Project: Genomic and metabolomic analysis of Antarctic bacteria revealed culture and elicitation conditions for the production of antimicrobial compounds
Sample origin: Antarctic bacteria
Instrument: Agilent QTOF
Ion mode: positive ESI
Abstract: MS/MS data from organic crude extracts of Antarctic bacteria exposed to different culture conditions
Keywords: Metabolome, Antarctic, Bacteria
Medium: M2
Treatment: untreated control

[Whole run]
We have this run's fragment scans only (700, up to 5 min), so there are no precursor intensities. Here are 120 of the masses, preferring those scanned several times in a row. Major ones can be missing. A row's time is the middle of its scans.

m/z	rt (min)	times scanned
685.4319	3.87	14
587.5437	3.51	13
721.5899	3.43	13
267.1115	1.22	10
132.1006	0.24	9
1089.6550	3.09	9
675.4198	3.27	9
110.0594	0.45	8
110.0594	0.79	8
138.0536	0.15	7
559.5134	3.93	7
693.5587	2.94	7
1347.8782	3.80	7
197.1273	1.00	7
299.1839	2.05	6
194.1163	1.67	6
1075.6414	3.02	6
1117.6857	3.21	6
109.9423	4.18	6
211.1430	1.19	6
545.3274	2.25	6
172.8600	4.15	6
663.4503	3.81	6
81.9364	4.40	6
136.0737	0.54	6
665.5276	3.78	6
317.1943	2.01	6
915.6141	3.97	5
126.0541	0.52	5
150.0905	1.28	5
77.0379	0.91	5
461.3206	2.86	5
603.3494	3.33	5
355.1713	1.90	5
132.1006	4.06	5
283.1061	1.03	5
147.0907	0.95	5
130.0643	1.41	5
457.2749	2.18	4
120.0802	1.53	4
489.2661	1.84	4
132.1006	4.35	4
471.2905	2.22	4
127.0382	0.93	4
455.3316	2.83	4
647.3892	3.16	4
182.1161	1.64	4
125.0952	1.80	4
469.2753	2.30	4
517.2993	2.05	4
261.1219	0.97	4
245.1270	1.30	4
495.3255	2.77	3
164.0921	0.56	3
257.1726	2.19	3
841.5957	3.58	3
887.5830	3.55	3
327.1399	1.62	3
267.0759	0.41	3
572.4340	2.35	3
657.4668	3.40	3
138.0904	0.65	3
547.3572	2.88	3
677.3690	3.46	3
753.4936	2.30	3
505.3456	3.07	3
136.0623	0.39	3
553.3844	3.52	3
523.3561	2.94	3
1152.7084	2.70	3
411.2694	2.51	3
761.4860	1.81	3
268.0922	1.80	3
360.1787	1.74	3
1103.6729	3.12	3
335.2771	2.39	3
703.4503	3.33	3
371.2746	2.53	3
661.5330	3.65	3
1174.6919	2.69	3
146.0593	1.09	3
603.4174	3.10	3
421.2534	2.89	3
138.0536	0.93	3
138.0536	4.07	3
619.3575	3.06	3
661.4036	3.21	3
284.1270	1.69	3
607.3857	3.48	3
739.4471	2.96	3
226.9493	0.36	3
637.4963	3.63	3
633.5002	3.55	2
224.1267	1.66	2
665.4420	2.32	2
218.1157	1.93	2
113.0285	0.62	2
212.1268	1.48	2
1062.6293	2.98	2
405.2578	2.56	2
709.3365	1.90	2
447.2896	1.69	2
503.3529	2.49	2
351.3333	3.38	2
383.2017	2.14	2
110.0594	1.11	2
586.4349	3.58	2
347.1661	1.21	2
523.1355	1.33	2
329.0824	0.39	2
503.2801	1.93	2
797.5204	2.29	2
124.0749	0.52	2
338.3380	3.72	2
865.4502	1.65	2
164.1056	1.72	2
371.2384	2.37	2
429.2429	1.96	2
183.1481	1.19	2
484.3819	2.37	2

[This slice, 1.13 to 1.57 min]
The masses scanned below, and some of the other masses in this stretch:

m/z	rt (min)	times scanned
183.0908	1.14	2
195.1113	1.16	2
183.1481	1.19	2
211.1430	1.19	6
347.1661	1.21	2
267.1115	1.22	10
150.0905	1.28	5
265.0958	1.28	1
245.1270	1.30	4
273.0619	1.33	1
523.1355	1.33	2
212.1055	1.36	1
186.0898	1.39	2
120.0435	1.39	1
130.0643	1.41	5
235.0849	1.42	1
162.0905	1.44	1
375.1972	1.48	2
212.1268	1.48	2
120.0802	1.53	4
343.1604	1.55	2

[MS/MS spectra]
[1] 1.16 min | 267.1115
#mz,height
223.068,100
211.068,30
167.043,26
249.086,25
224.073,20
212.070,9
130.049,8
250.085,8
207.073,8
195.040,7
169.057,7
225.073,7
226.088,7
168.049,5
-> Tentative composition C16H15N2O2+. A better scan would help confirm this. Much of the strong signal is not assigned to this ion.

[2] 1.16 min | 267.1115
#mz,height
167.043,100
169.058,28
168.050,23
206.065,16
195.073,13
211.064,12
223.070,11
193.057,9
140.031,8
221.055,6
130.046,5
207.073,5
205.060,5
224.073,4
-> Tentative composition C16H15N2O2+. A better scan would help confirm this. Much of the strong signal is not assigned to this ion.

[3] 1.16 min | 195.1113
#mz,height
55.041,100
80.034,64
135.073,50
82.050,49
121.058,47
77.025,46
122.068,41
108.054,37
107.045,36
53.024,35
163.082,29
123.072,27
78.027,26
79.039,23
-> Tentative composition C10H15N2O2+. A better scan would help confirm this. Much of the strong signal is not assigned to this ion.

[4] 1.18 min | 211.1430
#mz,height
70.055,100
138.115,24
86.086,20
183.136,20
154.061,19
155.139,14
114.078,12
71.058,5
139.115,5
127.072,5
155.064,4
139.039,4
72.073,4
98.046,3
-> Tentative composition C11H19N2O2+. A better scan would help confirm this. Much of the strong signal is not assigned to this ion.

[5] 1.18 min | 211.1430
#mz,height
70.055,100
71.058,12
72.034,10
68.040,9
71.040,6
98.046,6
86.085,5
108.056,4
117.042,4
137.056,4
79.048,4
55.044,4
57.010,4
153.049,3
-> Tentative composition C11H19N2O2+. A better scan would help confirm this. Much of the strong signal is not assigned to this ion.

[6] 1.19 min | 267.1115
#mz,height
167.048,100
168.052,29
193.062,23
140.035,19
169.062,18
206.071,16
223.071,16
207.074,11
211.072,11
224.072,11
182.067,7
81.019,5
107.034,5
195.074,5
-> Tentative composition C16H15N2O2+.
Assigned peaks:
- 224.072: C14H10NO2+
- 193.062: C14H9O+
- 167.048: C12H7O+

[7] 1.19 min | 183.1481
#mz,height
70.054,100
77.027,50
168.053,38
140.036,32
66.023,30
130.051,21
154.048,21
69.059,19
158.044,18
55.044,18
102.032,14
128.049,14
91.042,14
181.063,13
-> Tentative composition C10H19N2O+. A better scan would help confirm this. Much of the strong signal is not assigned to this ion.

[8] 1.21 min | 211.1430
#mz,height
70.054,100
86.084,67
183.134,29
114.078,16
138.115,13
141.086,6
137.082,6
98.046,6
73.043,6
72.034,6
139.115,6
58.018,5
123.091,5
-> Likely formula C11H18N2O2 ([M+H]+, ion C11H19N2O2+). A better scan would help confirm this.
Assigned peaks:
- 123.091: C7H11N2+

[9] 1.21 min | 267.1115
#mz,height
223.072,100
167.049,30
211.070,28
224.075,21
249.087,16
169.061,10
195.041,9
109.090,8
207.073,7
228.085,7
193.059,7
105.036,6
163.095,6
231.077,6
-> Tentative composition C16H15N2O2+.
Assigned peaks:
- 223.072: C15H11O2+
- 167.049: C12H7O+

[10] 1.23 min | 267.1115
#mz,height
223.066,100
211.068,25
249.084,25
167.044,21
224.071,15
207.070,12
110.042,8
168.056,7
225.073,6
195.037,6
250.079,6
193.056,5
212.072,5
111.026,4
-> Tentative composition C16H15N2O2+. A better scan would help confirm this. Much of the strong signal is not assigned to this ion.

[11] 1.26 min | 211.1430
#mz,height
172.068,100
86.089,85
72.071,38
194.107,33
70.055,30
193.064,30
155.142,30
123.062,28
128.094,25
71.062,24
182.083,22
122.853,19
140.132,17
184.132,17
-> Composition C11H19N2O2+; not identified further. A better scan would help confirm this.

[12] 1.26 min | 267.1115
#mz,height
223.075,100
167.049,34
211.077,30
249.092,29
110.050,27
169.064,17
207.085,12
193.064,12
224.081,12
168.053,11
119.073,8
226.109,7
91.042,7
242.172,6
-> Tentative composition C16H15N2O2+.
Assigned peaks:
- 223.075: C15H11O2+
- 211.077: C14H11O2+
- 193.064: C14H9O+
- 169.064: C12H9O+
- 167.049: C12H7O+

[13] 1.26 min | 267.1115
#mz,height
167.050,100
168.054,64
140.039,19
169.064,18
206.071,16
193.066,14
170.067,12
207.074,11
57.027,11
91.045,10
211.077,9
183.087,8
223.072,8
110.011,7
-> Likely formula C16H14N2O2 ([M+H]+, ion C16H15N2O2+). A better scan would help confirm this.
Assigned peaks:
- 193.066: C14H9O+
- 169.064: C12H9O+
- 167.050: C12H7O+

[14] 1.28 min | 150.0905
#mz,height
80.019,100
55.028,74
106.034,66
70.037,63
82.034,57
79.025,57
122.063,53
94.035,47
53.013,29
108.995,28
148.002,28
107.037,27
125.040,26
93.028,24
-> Tentative composition C9H12NO+. A better scan would help confirm this. Much of the strong signal is not assigned to this ion.

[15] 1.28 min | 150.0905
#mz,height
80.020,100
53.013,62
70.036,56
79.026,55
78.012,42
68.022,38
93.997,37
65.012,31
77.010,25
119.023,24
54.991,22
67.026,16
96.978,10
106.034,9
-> Tentative composition C9H12NO+. A better scan would help confirm this. Much of the strong signal is not assigned to this ion.

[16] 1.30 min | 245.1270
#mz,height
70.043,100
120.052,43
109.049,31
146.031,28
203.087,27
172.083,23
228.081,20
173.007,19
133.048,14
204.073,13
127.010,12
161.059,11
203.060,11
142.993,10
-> Composition C14H17N2O2+; not identified further. A better scan would help confirm this.

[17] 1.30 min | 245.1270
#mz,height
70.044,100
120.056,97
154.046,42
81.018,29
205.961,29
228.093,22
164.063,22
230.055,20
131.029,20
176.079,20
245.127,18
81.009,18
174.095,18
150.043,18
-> Composition C14H17N2O2+; not identified further. A better scan would help confirm this. Much of the strong signal is not assigned to this ion.

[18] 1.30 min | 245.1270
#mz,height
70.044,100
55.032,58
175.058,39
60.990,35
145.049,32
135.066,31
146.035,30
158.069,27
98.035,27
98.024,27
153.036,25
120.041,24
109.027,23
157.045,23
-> Composition C14H17N2O2+; not identified further. A better scan would help confirm this. Much of the strong signal is not assigned to this ion.

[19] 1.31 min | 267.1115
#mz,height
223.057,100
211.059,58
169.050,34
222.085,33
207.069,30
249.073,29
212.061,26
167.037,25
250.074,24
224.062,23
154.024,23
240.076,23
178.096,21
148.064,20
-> Tentative composition C16H15N2O2+. A better scan would help confirm this. Much of the strong signal is not assigned to this ion.

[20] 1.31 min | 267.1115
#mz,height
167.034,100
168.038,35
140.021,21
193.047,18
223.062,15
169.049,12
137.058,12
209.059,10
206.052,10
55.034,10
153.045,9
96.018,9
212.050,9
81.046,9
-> Tentative composition C16H15N2O2+. A better scan would help confirm this. Much of the strong signal is not assigned to this ion.

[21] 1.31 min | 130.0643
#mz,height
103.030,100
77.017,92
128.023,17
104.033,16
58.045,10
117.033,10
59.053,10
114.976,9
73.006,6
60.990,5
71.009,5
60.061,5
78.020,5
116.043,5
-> Tentative composition C9H8N+. A better scan would help confirm this.

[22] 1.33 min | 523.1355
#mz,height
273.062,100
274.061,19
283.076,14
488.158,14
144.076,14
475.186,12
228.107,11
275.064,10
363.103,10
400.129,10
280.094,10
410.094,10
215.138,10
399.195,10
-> Formula candidates: C23H27N2O10S+ 0.10. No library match.

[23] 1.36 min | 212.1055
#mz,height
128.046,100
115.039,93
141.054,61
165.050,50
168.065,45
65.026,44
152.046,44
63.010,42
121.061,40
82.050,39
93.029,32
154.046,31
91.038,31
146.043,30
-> Tentative composition C14H14NO+. Another ion of the same compound would help confirm this. Much of the strong signal is not assigned to this ion.

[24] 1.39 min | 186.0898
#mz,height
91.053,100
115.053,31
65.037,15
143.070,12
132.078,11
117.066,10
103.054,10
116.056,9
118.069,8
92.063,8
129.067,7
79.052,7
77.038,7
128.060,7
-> Formula candidates: C12H12NO+ 0.80. If C12H12NO+: assigned product ions: 115.053 C9H7+, 103.054 C8H7+, 91.053 C7H7+, 77.038 C6H5+, 65.037 C5H5+. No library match.

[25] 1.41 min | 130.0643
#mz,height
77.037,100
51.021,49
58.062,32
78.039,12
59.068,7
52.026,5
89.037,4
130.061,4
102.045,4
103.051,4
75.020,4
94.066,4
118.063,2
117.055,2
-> Composition C9H8N+; not identified further. A better scan would help confirm this. Much of the strong signal is not assigned to this ion.

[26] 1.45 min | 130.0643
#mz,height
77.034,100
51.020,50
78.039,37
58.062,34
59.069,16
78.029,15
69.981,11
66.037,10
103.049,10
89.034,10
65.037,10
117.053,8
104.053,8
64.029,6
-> Composition C9H8N+; not identified further. A better scan would help confirm this. Much of the strong signal is not assigned to this ion.

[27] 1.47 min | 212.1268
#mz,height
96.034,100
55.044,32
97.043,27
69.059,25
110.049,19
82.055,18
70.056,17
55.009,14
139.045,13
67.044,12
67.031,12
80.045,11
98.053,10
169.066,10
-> Tentative composition C11H18NO3+. A better scan would help confirm this. Much of the strong signal is not assigned to this ion.

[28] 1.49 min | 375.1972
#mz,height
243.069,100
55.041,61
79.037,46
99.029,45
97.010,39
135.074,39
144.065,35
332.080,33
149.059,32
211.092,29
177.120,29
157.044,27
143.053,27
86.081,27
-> By mass alone: 79.037 C2H7O3+. No confident formula. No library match.

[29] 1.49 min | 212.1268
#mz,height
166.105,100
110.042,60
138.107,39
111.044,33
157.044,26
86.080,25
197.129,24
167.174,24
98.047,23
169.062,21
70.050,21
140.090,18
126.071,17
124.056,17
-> Tentative composition C11H18NO3+. A better scan would help confirm this.

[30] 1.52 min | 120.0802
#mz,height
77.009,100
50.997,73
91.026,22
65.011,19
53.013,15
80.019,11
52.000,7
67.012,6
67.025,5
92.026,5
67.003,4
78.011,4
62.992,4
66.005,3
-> Tentative composition C8H10N+. A better scan would help confirm this. Much of the strong signal is not assigned to this ion.

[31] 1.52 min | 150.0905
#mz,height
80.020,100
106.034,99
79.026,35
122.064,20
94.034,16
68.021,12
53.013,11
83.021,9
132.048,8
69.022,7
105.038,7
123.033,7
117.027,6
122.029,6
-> Tentative composition C9H12NO+. A better scan would help confirm this. Much of the strong signal is not assigned to this ion.

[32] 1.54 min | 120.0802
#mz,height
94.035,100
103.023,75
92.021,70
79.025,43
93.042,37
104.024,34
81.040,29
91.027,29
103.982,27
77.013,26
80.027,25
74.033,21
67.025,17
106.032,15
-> Tentative composition C8H10N+. A better scan would help confirm this.

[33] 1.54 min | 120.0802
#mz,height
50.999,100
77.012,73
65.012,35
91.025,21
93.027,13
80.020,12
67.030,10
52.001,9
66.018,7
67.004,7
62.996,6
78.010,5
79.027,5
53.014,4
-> Tentative composition C8H10N+. A better scan would help confirm this. Much of the strong signal is not assigned to this ion.

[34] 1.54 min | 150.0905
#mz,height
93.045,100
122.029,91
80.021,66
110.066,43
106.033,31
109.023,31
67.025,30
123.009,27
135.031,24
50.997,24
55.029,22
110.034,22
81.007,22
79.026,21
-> Composition C9H12NO+; not identified further. A better scan would help confirm this. Much of the strong signal is not assigned to this ion.

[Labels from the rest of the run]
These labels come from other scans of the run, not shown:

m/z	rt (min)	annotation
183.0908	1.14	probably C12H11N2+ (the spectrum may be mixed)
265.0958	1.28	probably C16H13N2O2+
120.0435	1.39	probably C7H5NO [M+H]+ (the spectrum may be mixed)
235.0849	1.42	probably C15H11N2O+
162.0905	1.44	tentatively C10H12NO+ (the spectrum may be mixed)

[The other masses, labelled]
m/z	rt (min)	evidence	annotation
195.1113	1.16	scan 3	tentatively C10H15N2O2+ (the spectrum may be mixed)
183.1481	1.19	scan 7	tentatively C10H19N2O+ (the spectrum may be mixed)
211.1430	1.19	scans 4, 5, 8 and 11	probably C11H18N2O2 [M+H]+
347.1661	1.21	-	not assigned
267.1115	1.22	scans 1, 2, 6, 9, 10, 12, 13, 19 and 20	probably C16H14N2O2 [M+H]+
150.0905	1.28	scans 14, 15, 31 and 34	tentatively C9H12NO+ (the spectrum may be mixed)
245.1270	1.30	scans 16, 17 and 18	probably C14H17N2O2+
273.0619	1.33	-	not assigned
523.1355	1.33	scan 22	not assigned
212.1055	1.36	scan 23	tentatively C14H14NO+ (the spectrum may be mixed)
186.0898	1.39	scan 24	not assigned
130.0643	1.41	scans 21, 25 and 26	tentatively C9H8N+
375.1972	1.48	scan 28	not assigned
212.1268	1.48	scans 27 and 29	tentatively C11H18NO3+ (the spectrum may be mixed)
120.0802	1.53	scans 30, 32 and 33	tentatively C8H10N+ (the spectrum may be mixed)
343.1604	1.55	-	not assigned